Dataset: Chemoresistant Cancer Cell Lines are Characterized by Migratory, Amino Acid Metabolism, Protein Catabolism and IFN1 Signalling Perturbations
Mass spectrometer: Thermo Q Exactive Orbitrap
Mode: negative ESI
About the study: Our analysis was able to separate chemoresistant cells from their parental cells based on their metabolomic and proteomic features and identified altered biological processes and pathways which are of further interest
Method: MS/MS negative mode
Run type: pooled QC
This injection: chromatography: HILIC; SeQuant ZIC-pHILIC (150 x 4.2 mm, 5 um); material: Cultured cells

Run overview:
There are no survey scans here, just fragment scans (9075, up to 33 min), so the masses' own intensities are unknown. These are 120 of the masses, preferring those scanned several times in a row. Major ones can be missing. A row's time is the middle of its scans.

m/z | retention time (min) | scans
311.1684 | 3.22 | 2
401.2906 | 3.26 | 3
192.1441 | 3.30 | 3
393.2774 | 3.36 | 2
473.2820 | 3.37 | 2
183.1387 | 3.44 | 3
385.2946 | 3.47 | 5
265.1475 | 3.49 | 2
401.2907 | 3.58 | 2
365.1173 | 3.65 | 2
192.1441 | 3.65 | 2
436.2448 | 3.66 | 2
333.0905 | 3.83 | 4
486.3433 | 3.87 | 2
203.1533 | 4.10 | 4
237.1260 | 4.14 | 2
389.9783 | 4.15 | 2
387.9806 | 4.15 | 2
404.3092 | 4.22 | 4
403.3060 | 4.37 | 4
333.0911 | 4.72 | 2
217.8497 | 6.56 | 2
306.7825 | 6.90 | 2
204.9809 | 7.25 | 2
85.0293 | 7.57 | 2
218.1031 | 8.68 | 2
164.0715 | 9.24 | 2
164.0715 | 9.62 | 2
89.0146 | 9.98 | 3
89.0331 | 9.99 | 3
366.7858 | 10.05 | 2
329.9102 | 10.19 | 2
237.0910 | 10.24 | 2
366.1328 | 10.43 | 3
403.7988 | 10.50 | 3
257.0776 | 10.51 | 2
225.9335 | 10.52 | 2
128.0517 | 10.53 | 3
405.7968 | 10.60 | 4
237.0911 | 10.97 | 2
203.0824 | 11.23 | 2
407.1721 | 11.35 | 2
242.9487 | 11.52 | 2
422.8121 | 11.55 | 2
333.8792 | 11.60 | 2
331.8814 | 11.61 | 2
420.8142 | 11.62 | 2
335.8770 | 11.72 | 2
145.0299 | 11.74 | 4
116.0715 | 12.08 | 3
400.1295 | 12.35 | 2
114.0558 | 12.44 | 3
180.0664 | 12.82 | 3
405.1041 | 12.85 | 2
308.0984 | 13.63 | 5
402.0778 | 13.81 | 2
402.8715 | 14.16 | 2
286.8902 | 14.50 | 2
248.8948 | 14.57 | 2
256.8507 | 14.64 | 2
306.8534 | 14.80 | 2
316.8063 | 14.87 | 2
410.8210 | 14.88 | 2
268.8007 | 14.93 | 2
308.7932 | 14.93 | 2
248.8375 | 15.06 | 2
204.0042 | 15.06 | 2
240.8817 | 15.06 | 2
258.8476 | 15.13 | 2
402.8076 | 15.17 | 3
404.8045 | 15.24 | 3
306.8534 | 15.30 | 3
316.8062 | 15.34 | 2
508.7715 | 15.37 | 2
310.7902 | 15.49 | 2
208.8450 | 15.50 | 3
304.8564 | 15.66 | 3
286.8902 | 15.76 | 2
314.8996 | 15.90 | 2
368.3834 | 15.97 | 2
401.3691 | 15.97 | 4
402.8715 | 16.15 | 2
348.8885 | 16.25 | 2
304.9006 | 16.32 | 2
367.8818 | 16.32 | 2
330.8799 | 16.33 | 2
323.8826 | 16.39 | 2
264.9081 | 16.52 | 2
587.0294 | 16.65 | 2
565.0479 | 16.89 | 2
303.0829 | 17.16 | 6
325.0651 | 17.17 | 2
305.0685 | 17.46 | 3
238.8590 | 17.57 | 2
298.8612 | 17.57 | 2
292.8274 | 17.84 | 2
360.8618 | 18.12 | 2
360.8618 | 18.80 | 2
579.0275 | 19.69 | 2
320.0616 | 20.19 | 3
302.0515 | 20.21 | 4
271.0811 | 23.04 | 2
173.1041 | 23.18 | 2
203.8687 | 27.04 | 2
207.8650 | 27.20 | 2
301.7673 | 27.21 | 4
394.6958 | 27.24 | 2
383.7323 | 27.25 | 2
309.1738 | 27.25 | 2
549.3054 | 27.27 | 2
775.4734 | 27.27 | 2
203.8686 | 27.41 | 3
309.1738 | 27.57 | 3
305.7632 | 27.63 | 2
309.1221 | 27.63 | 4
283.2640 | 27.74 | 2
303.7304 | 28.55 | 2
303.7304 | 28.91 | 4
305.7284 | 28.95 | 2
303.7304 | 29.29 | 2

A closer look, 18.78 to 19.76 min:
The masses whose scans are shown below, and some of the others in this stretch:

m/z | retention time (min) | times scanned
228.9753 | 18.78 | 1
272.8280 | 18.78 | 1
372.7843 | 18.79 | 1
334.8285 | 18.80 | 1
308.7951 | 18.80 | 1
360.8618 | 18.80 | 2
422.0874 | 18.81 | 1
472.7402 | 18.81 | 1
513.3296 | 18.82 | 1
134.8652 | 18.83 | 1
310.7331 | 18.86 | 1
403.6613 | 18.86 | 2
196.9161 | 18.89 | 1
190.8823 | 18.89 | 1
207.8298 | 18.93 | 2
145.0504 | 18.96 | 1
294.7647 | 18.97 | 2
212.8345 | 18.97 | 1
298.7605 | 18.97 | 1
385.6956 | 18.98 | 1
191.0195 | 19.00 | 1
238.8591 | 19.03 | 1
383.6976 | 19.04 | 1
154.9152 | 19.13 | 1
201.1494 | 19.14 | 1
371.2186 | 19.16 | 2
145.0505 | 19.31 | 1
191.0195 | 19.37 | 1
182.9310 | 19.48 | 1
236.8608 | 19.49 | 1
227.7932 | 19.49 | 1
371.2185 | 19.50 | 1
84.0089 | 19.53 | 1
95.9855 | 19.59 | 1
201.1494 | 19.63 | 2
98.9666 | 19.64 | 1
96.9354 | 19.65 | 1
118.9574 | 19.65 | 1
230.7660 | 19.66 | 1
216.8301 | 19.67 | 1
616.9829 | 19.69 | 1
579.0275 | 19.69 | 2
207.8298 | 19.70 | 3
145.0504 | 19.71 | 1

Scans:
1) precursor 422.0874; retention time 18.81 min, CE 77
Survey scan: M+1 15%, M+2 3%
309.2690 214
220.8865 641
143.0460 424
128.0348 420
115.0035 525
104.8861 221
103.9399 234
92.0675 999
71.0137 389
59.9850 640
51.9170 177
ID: No confident match or formula.

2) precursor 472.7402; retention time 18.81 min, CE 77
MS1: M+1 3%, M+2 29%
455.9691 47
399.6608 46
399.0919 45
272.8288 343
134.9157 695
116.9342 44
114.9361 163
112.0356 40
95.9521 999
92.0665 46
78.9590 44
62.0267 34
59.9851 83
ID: Likely inorganic or metal-containing ion.

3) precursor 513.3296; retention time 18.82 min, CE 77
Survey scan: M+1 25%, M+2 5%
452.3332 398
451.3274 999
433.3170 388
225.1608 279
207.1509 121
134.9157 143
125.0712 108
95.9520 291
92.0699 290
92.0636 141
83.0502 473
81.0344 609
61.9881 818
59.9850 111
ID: No annotation.

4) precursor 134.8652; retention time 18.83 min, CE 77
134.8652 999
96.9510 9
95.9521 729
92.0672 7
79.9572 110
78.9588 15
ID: Likely inorganic or metal-containing ion.

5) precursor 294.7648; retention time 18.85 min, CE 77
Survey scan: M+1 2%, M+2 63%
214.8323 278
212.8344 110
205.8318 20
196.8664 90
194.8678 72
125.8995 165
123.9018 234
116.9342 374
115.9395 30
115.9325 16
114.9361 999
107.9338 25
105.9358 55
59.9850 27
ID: Likely inorganic or metal-containing ion.

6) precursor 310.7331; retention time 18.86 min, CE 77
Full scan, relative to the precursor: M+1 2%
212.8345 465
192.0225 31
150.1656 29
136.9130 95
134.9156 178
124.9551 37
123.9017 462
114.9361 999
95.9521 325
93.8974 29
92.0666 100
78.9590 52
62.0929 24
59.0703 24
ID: Likely inorganic or metal-containing ion.

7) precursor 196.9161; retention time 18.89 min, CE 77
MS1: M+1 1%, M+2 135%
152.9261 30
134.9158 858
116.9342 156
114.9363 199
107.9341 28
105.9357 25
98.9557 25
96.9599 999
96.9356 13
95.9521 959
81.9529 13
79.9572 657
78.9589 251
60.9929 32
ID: Likely inorganic or metal-containing ion.

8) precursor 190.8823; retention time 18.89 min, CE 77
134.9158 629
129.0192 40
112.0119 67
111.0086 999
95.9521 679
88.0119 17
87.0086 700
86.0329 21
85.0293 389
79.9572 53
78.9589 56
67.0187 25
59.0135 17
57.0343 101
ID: Not annotated. The spectrum may be mixed.

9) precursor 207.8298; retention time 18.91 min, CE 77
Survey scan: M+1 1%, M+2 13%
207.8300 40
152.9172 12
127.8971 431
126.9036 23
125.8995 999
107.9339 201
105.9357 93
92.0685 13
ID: Likely inorganic or metal-containing ion.

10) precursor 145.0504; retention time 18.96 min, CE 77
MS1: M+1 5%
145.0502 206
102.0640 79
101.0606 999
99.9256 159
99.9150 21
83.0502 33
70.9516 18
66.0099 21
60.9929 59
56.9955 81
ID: The ion is C6H9O4-.
Peak assignments: m/z 145.0502 precursor; m/z 101.0606 C5H9O2- (loss of CO2); m/z 60.9929 CHO3- (loss of C5H8O)

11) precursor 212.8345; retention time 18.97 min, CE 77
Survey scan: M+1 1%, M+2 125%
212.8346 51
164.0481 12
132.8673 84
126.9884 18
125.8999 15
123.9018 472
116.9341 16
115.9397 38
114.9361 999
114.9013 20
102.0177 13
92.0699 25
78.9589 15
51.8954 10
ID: Likely inorganic or metal-containing ion.

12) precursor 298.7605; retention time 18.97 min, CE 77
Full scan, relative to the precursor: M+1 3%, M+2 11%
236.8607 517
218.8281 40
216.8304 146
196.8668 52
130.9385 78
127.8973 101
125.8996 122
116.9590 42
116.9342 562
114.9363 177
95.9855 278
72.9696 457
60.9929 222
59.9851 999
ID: Likely inorganic or metal-containing ion.

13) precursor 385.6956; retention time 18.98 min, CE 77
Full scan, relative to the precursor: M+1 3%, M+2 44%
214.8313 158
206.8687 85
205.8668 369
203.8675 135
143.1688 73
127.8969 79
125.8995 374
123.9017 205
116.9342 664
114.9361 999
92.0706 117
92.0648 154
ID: Likely inorganic or metal-containing ion.

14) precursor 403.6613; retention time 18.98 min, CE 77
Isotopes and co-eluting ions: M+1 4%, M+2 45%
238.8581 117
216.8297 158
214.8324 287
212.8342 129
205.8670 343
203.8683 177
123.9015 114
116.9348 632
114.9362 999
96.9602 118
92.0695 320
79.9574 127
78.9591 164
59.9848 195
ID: Likely inorganic or metal-containing ion.

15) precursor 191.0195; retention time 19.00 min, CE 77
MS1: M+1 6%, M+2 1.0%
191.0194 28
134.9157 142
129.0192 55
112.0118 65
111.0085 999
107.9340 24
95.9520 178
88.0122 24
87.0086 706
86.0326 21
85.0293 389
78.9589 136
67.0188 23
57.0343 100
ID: Neutral formula C6H8O7 ([M-H]-); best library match Citric acid, SMILES O=C(O)CC(O)(CC(=O)O)C(=O)O. Class: Organic acids and derivatives / Carboxylic acids and derivatives.
Peak assignments: m/z 191.0194 precursor; m/z 129.0192 C5H5O4- (loss of CH2O3); m/z 111.0085 C5H3O3- (loss of CH4O4); m/z 87.0086 C3H3O3- (loss of C3H4O4); m/z 85.0293 C4H5O2- (loss of C2H2O5); m/z 67.0188 C4H3O- (loss of C2H4O6); m/z 57.0343 C3H5O- (loss of C3H2O6)

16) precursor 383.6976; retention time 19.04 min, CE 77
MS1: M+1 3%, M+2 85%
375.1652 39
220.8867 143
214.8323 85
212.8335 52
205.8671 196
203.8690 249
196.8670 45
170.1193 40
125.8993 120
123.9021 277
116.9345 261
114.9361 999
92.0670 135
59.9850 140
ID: Likely inorganic or metal-containing ion.

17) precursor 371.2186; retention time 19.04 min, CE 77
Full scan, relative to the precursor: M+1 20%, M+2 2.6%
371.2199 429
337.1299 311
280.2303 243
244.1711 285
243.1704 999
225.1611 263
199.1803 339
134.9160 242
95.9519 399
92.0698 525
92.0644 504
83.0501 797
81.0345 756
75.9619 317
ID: Tentatively O=C(O)CCCCC(=O)NCCCCCCNC(=O)CCCCC(=O)O or a related isomer (C18H32N2O6, [M-H]-).
Candidates for C18H32N2O6 [M-H]-, with the chance of each: O=C(O)CCCCC(=O)NCCCCCCNC(=O)CCCCC(=O)O 43%; not listed 57%
Peak assignments: m/z 371.2199 precursor; m/z 243.1704 C12H23N2O3- (loss of C6H8O3); m/z 225.1611 C12H21N2O2- (loss of C6H10O4); m/z 199.1803 C11H23N2O- (loss of C7H8O5); m/z 83.0501 C5H7O-; m/z 81.0345 C5H5O-

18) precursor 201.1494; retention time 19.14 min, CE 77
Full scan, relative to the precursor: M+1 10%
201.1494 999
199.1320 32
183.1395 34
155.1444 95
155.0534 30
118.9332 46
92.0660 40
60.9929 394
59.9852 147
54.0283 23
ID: The ion is C11H21O3-.
Peak assignments: m/z 201.1494 precursor; m/z 183.1395 C11H19O2- (loss of H2O); m/z 155.1444 C10H19O- (loss of CH2O2); m/z 60.9929 CHO3- (loss of C10H20)

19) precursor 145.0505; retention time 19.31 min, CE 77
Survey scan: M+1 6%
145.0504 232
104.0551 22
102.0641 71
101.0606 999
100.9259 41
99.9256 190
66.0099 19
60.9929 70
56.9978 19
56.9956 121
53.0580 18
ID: The ion is C6H9O4-.
Peak assignments: m/z 145.0504 precursor; m/z 101.0606 C5H9O2- (loss of CO2); m/z 60.9929 CHO3- (loss of C5H8O)

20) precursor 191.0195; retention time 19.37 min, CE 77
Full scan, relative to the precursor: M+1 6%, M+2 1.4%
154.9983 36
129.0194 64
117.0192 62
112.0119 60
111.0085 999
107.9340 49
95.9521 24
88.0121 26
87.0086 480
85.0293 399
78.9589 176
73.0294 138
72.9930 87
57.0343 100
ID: Putatively Citric acid (C6H8O7, [M-H]-): O=C(O)CC(O)(CC(=O)O)C(=O)O.
Peak assignments: m/z 129.0194 C5H5O4- (loss of CH2O3); m/z 111.0085 C5H3O3- (loss of CH4O4); m/z 87.0086 C3H3O3- (loss of C3H4O4); m/z 85.0293 C4H5O2- (loss of C2H2O5); m/z 57.0343 C3H5O- (loss of C3H2O6)

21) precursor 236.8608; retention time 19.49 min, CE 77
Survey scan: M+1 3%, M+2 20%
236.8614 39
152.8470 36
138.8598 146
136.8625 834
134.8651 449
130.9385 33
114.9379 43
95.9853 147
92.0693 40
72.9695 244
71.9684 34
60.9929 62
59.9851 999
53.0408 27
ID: Likely inorganic or metal-containing ion.

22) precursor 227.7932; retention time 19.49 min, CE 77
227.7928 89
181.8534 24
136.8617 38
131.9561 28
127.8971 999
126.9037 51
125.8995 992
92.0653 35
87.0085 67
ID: Likely inorganic or metal-containing ion.

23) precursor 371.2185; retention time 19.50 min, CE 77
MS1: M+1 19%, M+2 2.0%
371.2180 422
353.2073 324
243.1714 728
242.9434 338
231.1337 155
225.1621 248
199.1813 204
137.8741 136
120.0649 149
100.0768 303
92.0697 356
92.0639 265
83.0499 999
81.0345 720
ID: Tentatively O=C(O)CCCCC(=O)NCCCCCCNC(=O)CCCCC(=O)O or a related isomer (C18H32N2O6, [M-H]-).
Candidates for C18H32N2O6 [M-H]-, with the chance of each: O=C(O)CCCCC(=O)NCCCCCCNC(=O)CCCCC(=O)O 45%; not listed 55%
Peak assignments: m/z 371.2180 precursor; m/z 353.2073 C18H29N2O5- (loss of H2O); m/z 243.1714 C12H23N2O3- (loss of C6H8O3); m/z 231.1337 C10H19N2O4- (loss of C8H12O2); m/z 199.1813 C11H23N2O- (loss of C7H8O5); m/z 100.0768 C5H10NO-; m/z 92.0639 C7H8-•; m/z 83.0499 C5H7O-; m/z 81.0345 C5H5O-

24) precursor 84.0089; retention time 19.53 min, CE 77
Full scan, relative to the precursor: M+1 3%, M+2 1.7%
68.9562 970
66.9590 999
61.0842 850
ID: Tentative composition C3H2NO2-.

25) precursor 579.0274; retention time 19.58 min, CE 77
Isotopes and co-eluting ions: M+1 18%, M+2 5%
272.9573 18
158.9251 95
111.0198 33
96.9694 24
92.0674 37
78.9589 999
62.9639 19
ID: [M-H]- of C15H22N2O18P2; probably Uridine 5'-diphosphoglucuronic acid, O=C(O)C1OC(OP(=O)(O)OP(=O)(O)OCC2OC(n3ccc(=O)[nH]c3=O)C(O)C2O)C(O)C(O)C1O or a near isomer. Likely class: Pyrimidine nucleotides.
Peak assignments: m/z 78.9589 O3P-

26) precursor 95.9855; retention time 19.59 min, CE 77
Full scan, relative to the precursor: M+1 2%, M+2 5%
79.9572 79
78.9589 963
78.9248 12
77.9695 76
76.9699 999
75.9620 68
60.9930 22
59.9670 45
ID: Likely inorganic or metal-containing ion.

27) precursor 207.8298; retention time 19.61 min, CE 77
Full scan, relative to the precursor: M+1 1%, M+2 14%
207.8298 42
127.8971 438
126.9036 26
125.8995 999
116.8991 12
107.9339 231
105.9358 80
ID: Likely inorganic or metal-containing ion.

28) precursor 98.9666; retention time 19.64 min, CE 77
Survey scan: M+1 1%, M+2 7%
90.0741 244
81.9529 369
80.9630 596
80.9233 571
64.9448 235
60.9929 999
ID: Likely inorganic or metal-containing ion.

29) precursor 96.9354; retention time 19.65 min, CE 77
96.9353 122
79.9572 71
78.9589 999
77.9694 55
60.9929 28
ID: Likely inorganic or metal-containing ion. The spectrum may be mixed.

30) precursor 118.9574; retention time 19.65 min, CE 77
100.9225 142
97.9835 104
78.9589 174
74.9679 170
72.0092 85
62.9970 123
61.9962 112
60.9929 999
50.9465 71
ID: Not annotated. The spectrum may be mixed.

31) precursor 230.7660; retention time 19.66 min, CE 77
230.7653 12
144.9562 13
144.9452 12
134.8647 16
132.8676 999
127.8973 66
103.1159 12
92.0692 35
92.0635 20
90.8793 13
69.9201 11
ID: Likely inorganic or metal-containing ion.

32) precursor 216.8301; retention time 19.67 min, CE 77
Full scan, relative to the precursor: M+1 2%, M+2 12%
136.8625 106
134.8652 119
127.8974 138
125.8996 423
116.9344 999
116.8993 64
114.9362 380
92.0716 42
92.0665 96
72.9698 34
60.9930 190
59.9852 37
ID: Likely inorganic or metal-containing ion.

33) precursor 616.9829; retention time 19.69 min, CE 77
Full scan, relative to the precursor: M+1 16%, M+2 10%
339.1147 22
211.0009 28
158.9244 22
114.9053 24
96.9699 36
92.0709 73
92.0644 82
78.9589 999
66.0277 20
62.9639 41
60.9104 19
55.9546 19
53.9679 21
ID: Likely inorganic or metal-containing ion.

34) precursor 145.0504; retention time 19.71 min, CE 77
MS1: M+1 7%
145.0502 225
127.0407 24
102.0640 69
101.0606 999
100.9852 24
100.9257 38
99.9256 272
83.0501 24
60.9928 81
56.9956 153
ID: The ion is C6H9O4-.
Peak assignments: m/z 145.0502 precursor; m/z 101.0606 C5H9O2- (loss of CO2); m/z 60.9928 CHO3- (loss of C5H8O)

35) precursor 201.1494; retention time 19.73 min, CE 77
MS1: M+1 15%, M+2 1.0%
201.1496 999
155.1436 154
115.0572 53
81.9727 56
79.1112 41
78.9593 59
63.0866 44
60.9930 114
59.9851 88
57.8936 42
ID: Tentative composition C11H21O3-.
Peak assignments: m/z 201.1496 precursor; m/z 155.1436 C10H19O- (loss of CH2O2); m/z 60.9930 CHO3- (loss of C10H20)

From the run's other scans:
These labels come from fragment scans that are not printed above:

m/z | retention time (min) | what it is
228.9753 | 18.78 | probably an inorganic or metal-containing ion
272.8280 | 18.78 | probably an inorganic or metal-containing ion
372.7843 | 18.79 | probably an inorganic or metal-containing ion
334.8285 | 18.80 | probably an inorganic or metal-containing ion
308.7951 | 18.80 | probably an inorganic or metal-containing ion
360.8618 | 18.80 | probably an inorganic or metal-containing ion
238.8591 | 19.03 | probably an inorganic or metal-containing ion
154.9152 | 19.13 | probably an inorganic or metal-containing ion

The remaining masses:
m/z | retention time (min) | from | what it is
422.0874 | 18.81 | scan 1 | no label
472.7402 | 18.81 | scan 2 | probably an inorganic or metal-containing ion
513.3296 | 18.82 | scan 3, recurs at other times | no label (perhaps background, or a peak's tail)
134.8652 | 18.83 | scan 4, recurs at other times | probably an inorganic or metal-containing ion (perhaps background, or a peak's tail)
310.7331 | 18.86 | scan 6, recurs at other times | probably an inorganic or metal-containing ion (perhaps background, or a peak's tail)
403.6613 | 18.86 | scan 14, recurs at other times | probably an inorganic or metal-containing ion (perhaps background, or a peak's tail)
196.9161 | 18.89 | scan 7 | probably an inorganic or metal-containing ion
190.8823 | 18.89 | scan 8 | no label
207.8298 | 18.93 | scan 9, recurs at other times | probably an inorganic or metal-containing ion (perhaps background, or a peak's tail)
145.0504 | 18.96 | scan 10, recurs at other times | C6H9O4- (perhaps background, or a peak's tail)
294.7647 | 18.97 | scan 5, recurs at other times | probably an inorganic or metal-containing ion (perhaps background, or a peak's tail)
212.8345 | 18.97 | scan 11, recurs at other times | probably an inorganic or metal-containing ion (perhaps background, or a peak's tail)
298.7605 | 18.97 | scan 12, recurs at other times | probably an inorganic or metal-containing ion (perhaps background, or a peak's tail)
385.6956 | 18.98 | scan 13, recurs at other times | probably an inorganic or metal-containing ion (perhaps background, or a peak's tail)
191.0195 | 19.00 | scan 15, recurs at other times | putatively Citric acid, C6H8O7 [M-H]- (perhaps background, or a peak's tail)
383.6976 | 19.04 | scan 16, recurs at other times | probably an inorganic or metal-containing ion (perhaps background, or a peak's tail)
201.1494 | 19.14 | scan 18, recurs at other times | C11H21O3- (perhaps background, or a peak's tail)
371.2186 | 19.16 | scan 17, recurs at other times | tentatively O=C(O)CCCCC(=O)NCCCCCCNC(=O)CCCCC(=O)O or an isomer, C18H32N2O6 [M-H]-, usually a lab contaminant (perhaps background, or a peak's tail)
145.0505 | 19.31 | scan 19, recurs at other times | C6H9O4- (perhaps background, or a peak's tail)
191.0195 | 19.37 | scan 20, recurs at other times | putatively Citric acid, C6H8O7 [M-H]- (perhaps background, or a peak's tail)
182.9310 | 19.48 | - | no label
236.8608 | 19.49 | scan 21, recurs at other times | probably an inorganic or metal-containing ion (perhaps background, or a peak's tail)
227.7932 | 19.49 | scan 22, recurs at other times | probably an inorganic or metal-containing ion (perhaps background, or a peak's tail)
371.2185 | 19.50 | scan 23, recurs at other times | tentatively O=C(O)CCCCC(=O)NCCCCCCNC(=O)CCCCC(=O)O or an isomer, C18H32N2O6 [M-H]-, usually a lab contaminant (perhaps background, or a peak's tail)
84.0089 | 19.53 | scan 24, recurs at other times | tentatively C3H2NO2- (perhaps background, or a peak's tail)
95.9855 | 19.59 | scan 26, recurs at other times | probably an inorganic or metal-containing ion (perhaps background, or a peak's tail)
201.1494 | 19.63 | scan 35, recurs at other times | tentatively C11H21O3- (perhaps background, or a peak's tail)
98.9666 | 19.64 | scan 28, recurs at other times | probably an inorganic or metal-containing ion (perhaps background, or a peak's tail)
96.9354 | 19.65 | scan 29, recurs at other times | probably an inorganic or metal-containing ion (perhaps background, or a peak's tail)
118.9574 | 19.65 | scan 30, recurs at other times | no label (perhaps background, or a peak's tail)
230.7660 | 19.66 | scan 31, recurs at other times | probably an inorganic or metal-containing ion (perhaps background, or a peak's tail)
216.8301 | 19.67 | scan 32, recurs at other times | probably an inorganic or metal-containing ion (perhaps background, or a peak's tail)
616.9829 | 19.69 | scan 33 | probably an inorganic or metal-containing ion
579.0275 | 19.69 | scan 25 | likely Uridine 5'-diphosphoglucuronic acid or an isomer, C15H22N2O18P2 [M-H]-
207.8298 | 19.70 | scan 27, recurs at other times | probably an inorganic or metal-containing ion (perhaps background, or a peak's tail)
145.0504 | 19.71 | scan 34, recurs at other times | C6H9O4- (perhaps background, or a peak's tail)